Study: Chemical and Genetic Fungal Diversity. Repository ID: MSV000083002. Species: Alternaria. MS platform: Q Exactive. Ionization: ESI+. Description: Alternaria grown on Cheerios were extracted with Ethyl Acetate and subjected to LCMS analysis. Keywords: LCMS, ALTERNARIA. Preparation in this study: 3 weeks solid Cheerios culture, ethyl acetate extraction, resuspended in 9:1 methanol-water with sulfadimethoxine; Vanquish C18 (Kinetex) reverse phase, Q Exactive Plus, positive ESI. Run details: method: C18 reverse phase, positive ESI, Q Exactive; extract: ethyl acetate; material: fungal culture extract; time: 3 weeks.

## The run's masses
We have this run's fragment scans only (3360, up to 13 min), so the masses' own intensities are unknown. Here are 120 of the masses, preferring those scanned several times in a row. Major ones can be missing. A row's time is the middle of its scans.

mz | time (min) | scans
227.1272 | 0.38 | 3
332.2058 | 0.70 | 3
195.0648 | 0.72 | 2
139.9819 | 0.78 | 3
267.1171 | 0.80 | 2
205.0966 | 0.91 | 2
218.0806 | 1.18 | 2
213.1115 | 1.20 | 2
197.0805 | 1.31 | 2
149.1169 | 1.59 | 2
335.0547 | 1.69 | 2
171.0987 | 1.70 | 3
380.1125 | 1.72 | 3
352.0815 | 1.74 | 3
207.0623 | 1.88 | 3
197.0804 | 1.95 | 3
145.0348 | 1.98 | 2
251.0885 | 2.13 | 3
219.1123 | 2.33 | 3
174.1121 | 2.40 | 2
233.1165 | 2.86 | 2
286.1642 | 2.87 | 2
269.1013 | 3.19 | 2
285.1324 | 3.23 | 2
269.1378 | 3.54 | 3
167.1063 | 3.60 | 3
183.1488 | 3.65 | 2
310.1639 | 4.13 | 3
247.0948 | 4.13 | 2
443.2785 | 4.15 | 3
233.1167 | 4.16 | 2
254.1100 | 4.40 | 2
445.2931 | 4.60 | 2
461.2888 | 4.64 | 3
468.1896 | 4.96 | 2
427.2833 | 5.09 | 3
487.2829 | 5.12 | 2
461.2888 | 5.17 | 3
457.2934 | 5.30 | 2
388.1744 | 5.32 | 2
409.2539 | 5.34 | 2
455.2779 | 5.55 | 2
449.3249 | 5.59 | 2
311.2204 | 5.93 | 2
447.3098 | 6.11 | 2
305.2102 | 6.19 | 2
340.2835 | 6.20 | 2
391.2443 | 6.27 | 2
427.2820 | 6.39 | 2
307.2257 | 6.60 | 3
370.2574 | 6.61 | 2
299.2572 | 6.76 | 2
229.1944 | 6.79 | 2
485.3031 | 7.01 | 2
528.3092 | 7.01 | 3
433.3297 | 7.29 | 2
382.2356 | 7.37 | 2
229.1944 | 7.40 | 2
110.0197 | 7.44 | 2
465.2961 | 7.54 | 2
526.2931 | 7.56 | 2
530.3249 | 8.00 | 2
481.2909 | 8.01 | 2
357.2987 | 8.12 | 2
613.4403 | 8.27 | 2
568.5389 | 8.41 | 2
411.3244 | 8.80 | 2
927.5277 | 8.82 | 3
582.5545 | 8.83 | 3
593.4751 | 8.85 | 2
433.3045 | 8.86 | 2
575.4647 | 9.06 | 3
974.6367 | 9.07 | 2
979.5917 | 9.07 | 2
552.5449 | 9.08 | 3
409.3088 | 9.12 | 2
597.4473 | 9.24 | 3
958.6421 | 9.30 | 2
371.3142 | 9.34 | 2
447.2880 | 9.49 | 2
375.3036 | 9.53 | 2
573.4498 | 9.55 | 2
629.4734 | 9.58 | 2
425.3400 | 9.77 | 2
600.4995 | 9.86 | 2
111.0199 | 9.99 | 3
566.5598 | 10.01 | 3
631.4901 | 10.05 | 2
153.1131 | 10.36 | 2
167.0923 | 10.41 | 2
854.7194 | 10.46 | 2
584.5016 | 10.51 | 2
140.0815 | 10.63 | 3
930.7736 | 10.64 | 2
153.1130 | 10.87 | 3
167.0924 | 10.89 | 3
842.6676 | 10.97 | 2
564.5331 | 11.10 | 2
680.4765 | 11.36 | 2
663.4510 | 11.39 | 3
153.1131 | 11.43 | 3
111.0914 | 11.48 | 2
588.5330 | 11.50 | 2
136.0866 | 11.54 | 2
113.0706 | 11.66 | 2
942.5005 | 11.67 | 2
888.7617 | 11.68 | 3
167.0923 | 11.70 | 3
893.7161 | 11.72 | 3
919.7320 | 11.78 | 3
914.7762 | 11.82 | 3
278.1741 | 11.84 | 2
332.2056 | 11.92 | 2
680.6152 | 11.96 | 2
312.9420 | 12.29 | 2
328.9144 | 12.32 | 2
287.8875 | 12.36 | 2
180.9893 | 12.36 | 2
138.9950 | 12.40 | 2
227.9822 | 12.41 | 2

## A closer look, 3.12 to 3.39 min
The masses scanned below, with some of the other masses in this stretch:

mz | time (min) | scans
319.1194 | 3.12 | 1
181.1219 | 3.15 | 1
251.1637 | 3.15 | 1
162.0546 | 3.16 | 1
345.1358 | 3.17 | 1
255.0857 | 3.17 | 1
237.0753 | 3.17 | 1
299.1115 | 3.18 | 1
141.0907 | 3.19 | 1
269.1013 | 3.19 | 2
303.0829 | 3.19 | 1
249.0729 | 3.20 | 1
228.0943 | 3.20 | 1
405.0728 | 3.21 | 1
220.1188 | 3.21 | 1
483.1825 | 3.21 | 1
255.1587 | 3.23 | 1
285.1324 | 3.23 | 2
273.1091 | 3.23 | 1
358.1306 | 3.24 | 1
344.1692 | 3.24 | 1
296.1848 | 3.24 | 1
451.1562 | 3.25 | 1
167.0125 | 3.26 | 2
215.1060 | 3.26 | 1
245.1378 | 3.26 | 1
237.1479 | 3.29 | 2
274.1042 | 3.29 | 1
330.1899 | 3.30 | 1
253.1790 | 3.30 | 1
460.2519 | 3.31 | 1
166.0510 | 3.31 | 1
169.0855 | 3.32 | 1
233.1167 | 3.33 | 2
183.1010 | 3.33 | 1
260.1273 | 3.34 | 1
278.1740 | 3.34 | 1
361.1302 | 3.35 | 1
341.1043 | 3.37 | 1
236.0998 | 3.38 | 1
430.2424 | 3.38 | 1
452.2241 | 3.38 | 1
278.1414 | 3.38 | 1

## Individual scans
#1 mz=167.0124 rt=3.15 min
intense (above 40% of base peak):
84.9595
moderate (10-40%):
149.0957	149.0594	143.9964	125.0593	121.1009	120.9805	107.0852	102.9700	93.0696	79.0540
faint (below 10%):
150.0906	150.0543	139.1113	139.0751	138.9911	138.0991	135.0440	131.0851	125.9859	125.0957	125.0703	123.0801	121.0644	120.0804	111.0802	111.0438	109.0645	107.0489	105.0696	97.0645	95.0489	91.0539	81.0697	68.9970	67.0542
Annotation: Likely inorganic or metal-containing ion. This scan alone may not settle the call. (p = 0.78)

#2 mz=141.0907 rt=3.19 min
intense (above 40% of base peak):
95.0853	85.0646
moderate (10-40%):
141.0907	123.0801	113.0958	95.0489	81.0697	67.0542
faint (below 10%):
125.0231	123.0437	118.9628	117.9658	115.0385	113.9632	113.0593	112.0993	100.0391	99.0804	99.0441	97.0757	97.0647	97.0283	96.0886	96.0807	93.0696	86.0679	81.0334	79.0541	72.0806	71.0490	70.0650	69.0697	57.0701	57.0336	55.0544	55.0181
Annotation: C8H13O2+; most likely C8H12O2 as [M+H]+. No structure assigned. (p = 0.75).
Peaks:
55.0544: C4H7+
57.0336: C3H5O+
67.0542: C5H7+
81.0697: C6H9+
85.0646: C5H9O+
95.0489: C6H7O+
95.0853: C7H11+
97.0647: C6H9O+
113.0593: C6H9O2+
113.0958: C7H13O+
123.0801: C8H11O+
141.0907: C8H13O2+ (precursor)

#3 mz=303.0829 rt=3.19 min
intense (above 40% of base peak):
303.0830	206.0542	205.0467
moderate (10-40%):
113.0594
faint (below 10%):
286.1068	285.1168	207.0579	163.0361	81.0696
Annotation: C14H16NaO6+; most likely C14H16O6 as [M+Na]+. No structure assigned. (p = 0.97).
Chance of each structure for C14H16O6 [M+Na]+:
COc1cc(C(C)(O)C2OC(=O)C=C2C)oc(=O)c1C (in silico) (14%)
COC1=CC(=O)OC2(C)C1C1C(OC)=CC(=O)OC12C (4%)
other (82%)
Peaks:
113.0594: C6H9O2+
163.0361: C7H8NaO3+
205.0467: C9H10NaO4+
206.0542: C9H11NaO4+•
303.0830: C14H16NaO6+ (precursor)

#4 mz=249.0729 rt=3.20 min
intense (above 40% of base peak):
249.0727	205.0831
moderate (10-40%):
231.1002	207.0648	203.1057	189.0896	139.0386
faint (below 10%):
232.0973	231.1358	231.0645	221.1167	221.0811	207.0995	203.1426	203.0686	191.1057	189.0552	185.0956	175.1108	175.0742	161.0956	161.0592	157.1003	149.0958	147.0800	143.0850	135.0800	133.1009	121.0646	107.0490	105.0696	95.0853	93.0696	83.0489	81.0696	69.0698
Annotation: Ion formula probably C11H14NaO5+. (p = 0.82).
Peaks:
69.0698: C5H9+
81.0696: C6H9+
83.0489: C5H7O+
93.0696: C7H9+
95.0853: C7H11+
105.0696: C8H9+
107.0490: C7H7O+
121.0646: C8H9O+
135.0800: C9H11O+
139.0386: C7H7O3+
147.0800: C10H11O+
161.0592: C10H9O2+
175.0742: C11H11O2+
205.0831: C10H14NaO3+
207.0648: C11H11O4+
249.0727: C11H14NaO5+ (precursor)

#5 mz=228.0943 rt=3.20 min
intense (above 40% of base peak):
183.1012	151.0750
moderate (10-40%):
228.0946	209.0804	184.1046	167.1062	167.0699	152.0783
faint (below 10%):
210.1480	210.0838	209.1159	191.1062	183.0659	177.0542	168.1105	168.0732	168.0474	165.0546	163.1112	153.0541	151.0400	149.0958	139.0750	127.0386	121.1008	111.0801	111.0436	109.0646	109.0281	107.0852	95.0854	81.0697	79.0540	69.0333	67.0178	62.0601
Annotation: C11H15O5+; most likely C11H14O5 as [M+H]+. No structure assigned. The selected precursor is its M+1 isotope peak. (p = 0.88)

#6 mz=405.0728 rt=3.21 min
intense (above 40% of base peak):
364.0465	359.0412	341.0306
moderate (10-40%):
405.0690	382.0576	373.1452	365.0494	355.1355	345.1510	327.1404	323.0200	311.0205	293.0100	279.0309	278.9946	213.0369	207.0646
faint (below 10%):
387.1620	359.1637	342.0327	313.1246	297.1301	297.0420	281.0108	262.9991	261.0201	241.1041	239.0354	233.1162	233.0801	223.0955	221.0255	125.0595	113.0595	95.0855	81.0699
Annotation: By mass alone: 125.0595 C7H9O2+, 113.0595 C6H9O2+, 95.0855 C7H11+, 81.0699 C6H9+. No formula scored well. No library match.

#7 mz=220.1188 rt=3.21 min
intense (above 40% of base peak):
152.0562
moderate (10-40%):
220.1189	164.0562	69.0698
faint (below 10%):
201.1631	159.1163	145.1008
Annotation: C10H14N5O+; most likely C10H13N5O as [M+H]+. No structure assigned. (p = 0.95).
Chance of each structure for C10H13N5O [M+H]+:
8-oxo-isopentenyladenine, CC(C)=CCNc1ncnc2[nH]c(=O)[nH]c12 (42%)
6-(3-methylbut-2-enylimino)-3,5-dihydropurin-2-one, CC(C)=CCN=C1NC(=O)NC2=NC=NC21 (18%)
other (40%)
Peaks:
69.0698: C5H9+
152.0562: C5H6N5O+
164.0562: C6H6N5O+
220.1189: C10H14N5O+ (precursor)

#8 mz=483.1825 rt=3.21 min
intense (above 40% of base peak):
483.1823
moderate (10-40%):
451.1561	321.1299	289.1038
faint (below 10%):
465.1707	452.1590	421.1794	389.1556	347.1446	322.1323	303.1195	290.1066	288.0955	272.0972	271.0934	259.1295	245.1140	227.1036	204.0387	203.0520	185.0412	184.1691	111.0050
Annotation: C21H32NaO11+; most likely C21H32O11 as [M+Na]+. No structure assigned. (p = 0.99).
Peaks:
111.0050: C3H4NaO3+
185.0412: C6H10NaO5+
203.0520: C6H12NaO6+
227.1036: C13H16NaO2+
245.1140: C13H18NaO3+
259.1295: C14H20NaO3+
271.0934: C14H16NaO4+
289.1038: C14H18NaO5+
303.1195: C15H20NaO5+
321.1299: C15H22NaO6+
347.1446: C17H24NaO6+
389.1556: C19H26NaO7+
451.1561: C20H28NaO10+
465.1707: C21H30NaO10+
483.1823: C21H32NaO11+ (precursor)

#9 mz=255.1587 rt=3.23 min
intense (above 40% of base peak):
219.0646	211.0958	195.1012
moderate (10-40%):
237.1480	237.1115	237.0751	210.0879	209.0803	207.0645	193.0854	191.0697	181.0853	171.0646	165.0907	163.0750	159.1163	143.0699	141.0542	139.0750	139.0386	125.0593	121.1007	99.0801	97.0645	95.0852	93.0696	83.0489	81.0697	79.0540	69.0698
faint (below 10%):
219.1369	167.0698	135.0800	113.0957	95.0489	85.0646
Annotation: Ion formula probably C14H23O4+. (p = 0.83).
Peaks:
69.0698: C5H9+
79.0540: C6H7+
81.0697: C6H9+
83.0489: C5H7O+
85.0646: C5H9O+
93.0696: C7H9+
95.0489: C6H7O+
95.0852: C7H11+
97.0645: C6H9O+
99.0801: C6H11O+
113.0957: C7H13O+
125.0593: C7H9O2+
135.0800: C9H11O+
139.0386: C7H7O3+
139.0750: C8H11O2+
141.0542: C7H9O3+
143.0699: C7H11O3+
159.1163: C12H15+
165.0907: C10H13O2+
167.0698: C9H11O3+
171.0646: C8H11O4+
181.0853: C10H13O3+
193.0854: C11H13O3+
195.1012: C11H15O3+
211.0958: C11H15O4+
219.1369: C14H19O2+
237.1480: C14H21O3+

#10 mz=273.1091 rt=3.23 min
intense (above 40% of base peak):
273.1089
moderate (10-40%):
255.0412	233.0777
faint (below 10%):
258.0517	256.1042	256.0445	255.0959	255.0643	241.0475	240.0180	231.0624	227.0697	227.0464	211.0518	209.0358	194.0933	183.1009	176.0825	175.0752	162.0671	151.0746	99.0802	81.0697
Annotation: The ion is C14H18NaO4+. This ion alone may not settle the call.

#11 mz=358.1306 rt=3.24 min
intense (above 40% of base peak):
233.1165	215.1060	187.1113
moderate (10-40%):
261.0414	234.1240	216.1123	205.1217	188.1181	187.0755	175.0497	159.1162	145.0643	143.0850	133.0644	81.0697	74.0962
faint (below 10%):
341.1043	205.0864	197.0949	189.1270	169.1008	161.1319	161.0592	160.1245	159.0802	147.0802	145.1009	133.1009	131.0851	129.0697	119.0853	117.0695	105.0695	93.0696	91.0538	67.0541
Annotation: By mass alone: 169.1008 C13H13+, 161.1319 C12H17+, 159.1162 C12H15+, 145.1009 C11H13+, 143.0850 C11H11+, 133.1009 C10H13+, 131.0851 C10H11+, 129.0697 C10H9+, 119.0853 C9H11+, 117.0695 C9H9+, 105.0695 C8H9+, 93.0696 C7H9+, 91.0538 C7H7+, 81.0697 C6H9+, 74.0962 C4H12N+. Formula candidates: C18H21N3O3P+ 0.11. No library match.

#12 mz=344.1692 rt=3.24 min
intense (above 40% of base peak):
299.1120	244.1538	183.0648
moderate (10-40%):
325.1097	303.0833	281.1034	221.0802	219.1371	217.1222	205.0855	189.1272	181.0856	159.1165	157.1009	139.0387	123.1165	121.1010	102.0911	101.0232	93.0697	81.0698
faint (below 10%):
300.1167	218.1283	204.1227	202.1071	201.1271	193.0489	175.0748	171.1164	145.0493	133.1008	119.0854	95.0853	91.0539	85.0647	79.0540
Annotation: Ion formula probably C16H26NO7+. (p = 0.59).
Peaks:
79.0540: C6H7+
81.0698: C6H9+
85.0647: C5H9O+
91.0539: C7H7+
93.0697: C7H9+
95.0853: C7H11+
101.0232: C4H5O3+
102.0911: C5H12NO+
119.0854: C9H11+
123.1165: C9H15+
133.1008: C10H13+
139.0387: C7H7O3+
145.0493: C6H9O4+
157.1009: C12H13+
159.1165: C12H15+
171.1164: C13H15+
175.0748: C11H11O2+
181.0856: C10H13O3+
183.0648: C9H11O4+
189.1272: C13H17O+
201.1271: C14H17O+
202.1071: C9H16NO4+
204.1227: C9H18NO4+
217.1222: C14H17O2+
219.1371: C14H19O2+
244.1538: C12H22NO4+
299.1120: C14H19O7+

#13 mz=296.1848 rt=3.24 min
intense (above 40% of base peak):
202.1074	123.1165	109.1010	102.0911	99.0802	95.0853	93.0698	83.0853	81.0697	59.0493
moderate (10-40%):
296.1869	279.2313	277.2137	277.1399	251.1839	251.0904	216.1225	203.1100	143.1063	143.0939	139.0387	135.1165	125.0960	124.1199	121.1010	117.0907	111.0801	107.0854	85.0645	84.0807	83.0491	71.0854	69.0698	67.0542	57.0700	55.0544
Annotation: The ion is C16H26NO4+. (p = 0.99).
Peaks:
55.0544: C4H7+
57.0700: C4H9+
59.0493: C3H7O+
67.0542: C5H7+
69.0698: C5H9+
71.0854: C5H11+
81.0697: C6H9+
83.0491: C5H7O+
83.0853: C6H11+
85.0645: C5H9O+
93.0698: C7H9+
95.0853: C7H11+
99.0802: C6H11O+
107.0854: C8H11+
109.1010: C8H13+
111.0801: C7H11O+
117.0907: C6H13O2+
123.1165: C9H15+
125.0960: C8H13O+
135.1165: C10H15+
139.0387: C7H7O3+
143.1063: C8H15O2+
202.1074: C9H16NO4+
216.1225: C10H18NO4+
296.1869: C16H26NO4+ (precursor)

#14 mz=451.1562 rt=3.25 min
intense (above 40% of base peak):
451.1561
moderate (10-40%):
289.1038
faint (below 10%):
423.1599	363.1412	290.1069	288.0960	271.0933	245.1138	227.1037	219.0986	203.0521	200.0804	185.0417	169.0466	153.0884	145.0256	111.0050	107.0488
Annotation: C20H28NaO10+; most likely C20H28O10 as [M+Na]+. No structure assigned. (p = 0.99).
Peaks:
111.0050: C3H4NaO3+
185.0417: C6H10NaO5+
203.0521: C6H12NaO6+
219.0986: C11H16NaO3+
227.1037: C13H16NaO2+
245.1138: C13H18NaO3+
271.0933: C14H16NaO4+
288.0960: C14H17NaO5+•
289.1038: C14H18NaO5+
451.1561: C20H28NaO10+ (precursor)

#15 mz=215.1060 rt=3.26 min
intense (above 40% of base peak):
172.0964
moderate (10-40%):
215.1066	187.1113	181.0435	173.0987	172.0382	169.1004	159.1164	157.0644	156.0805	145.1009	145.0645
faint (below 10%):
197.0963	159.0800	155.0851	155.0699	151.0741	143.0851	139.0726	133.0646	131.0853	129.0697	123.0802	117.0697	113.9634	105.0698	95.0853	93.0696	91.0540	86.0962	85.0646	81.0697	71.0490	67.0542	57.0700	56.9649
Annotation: Ion formula probably C14H15O2+.

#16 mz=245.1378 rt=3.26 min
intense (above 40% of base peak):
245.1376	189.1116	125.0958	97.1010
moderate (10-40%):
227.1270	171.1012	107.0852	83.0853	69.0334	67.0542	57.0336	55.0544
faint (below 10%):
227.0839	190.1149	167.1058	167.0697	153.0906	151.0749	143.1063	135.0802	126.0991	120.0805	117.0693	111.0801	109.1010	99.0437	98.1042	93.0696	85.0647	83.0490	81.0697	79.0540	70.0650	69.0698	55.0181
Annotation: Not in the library, but it fragments like Diethyl 2-methyl-3-oxosuccinate (CCOC(=O)C(=O)C(C)C(=O)OCC) offset by +42.0470 = +C3H6. So [M+H]+ of C12H20O5. The formula is firmer than the structure.
Peaks:
55.0544: C4H7+
57.0336: C3H5O+
67.0542: C5H7+
69.0334: C4H5O+
69.0698: C5H9+
79.0540: C6H7+
81.0697: C6H9+
83.0853: C6H11+
93.0696: C7H9+
97.1010: C7H13+
107.0852: C8H11+
109.1010: C8H13+
111.0801: C7H11O+
125.0958: C8H13O+
135.0802: C9H11O+
153.0906: C9H13O2+
171.1012: C9H15O3+
189.1116: C9H17O4+
245.1376: C12H21O5+ (precursor)

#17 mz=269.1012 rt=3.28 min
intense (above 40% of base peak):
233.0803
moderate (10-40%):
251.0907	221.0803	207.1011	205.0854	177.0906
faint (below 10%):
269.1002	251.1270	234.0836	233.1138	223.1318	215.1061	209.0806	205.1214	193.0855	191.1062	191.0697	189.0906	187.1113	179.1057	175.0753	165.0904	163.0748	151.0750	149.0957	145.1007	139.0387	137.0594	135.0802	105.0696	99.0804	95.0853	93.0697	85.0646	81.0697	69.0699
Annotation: C13H17O6+; most likely C13H16O6 as [M+H]+. No structure assigned. (p = 0.96).
Peaks:
81.0697: C6H9+
151.0750: C9H11O2+
177.0906: C11H13O2+
189.0906: C12H13O2+
191.0697: C11H11O3+
193.0855: C11H13O3+
205.0854: C12H13O3+
207.1011: C12H15O3+
221.0803: C12H13O4+
233.0803: C13H13O4+
251.0907: C13H15O5+
269.1002: C13H17O6+ (precursor)

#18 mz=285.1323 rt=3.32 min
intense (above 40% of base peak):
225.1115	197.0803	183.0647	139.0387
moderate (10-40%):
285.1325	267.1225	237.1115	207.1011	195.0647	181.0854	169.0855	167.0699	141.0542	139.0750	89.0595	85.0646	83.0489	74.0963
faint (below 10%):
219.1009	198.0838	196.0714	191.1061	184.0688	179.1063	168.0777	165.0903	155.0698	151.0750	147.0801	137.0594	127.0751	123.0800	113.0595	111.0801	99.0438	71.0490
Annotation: C14H21O6+; most likely C14H20O6 as [M+H]+. No structure assigned. (p = 0.98).
Peaks:
71.0490: C4H7O+
83.0489: C5H7O+
85.0646: C5H9O+
89.0595: C4H9O2+
99.0438: C5H7O2+
111.0801: C7H11O+
113.0595: C6H9O2+
123.0800: C8H11O+
127.0751: C7H11O2+
137.0594: C8H9O2+
139.0387: C7H7O3+
139.0750: C8H11O2+
141.0542: C7H9O3+
147.0801: C10H11O+
151.0750: C9H11O2+
155.0698: C8H11O3+
165.0903: C10H13O2+
167.0699: C9H11O3+
169.0855: C9H13O3+
179.1063: C11H15O2+
181.0854: C10H13O3+
183.0647: C9H11O4+
191.1061: C12H15O2+
195.0647: C10H11O4+
197.0803: C10H13O4+
207.1011: C12H15O3+
219.1009: C13H15O3+
225.1115: C12H17O4+
237.1115: C13H17O4+
267.1225: C14H19O5+
285.1325: C14H21O6+ (precursor)

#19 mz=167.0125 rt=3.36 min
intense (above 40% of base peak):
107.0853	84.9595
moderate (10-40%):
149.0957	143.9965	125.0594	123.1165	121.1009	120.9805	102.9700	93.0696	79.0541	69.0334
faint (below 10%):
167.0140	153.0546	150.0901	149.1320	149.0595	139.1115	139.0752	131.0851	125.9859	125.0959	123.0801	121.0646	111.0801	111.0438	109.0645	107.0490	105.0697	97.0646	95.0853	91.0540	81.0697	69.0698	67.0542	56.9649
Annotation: Likely inorganic or metal-containing ion. This scan alone may not settle the call. (p = 0.78)

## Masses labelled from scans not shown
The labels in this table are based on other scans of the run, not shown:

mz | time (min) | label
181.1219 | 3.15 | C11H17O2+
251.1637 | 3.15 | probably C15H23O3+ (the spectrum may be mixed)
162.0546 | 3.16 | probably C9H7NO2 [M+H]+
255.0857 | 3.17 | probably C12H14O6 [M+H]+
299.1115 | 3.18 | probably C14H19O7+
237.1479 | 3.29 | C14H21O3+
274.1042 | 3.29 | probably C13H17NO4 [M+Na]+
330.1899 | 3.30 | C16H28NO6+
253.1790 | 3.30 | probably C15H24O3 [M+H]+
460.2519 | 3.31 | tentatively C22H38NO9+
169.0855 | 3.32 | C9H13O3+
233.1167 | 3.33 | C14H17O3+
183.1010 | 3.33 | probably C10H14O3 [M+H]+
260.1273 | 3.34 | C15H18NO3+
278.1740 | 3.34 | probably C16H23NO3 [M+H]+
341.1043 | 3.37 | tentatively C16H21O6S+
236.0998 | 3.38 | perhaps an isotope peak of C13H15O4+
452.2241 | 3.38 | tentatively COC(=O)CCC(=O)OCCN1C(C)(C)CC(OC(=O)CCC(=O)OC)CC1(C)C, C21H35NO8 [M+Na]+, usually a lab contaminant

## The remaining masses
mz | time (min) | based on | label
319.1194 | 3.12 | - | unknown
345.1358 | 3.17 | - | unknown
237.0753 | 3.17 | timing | probably [M+H-H2O]+ of the molecule that gives 255.0857 (C12H14O6)
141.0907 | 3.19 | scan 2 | probably C8H12O2 [M+H]+
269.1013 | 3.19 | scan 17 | probably C13H16O6 [M+H]+
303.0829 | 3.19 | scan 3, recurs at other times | probably C14H16O6 [M+Na]+ (perhaps background, or a peak's tail)
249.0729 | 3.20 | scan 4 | tentatively C11H14NaO5+
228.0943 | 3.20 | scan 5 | perhaps an isotope peak of C11H15O5+
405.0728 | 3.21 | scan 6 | unknown
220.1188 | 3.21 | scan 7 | probably C10H13N5O [M+H]+
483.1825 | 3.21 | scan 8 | probably C21H32O11 [M+Na]+
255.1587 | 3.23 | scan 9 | tentatively C14H23O4+
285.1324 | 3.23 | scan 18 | probably C14H20O6 [M+H]+
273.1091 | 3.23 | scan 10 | probably C14H18NaO4+
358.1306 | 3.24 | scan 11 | unknown
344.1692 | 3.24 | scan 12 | tentatively C16H26NO7+
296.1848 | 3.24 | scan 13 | C16H26NO4+
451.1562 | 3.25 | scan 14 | probably C20H28O10 [M+Na]+
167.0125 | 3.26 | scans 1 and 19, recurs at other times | probably an inorganic or metal-containing ion (perhaps background, or a peak's tail)
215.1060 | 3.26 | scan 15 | tentatively C14H15O2+
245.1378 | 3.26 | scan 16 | probably C12H20O5 [M+H]+
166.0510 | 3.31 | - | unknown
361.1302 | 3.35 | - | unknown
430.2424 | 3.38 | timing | probably [M+H]+ of the molecule that gives 452.2241 (C21H35NO8), usually a lab contaminant
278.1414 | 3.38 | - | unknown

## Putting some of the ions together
- At 3.17 min, 2 masses probably come from one molecule, C12H14O6: 255.0857 [M+H]+ and 237.0753 [M+H-H2O]+.
- At 3.38 min, 2 masses probably come from one molecule, tentatively COC(=O)CCC(=O)OCCN1C(C)(C)CC(OC(=O)CCC(=O)OC)CC1(C)C (C21H35NO8), usually a lab contaminant: 452.2241 [M+Na]+ and 430.2424 [M+H]+.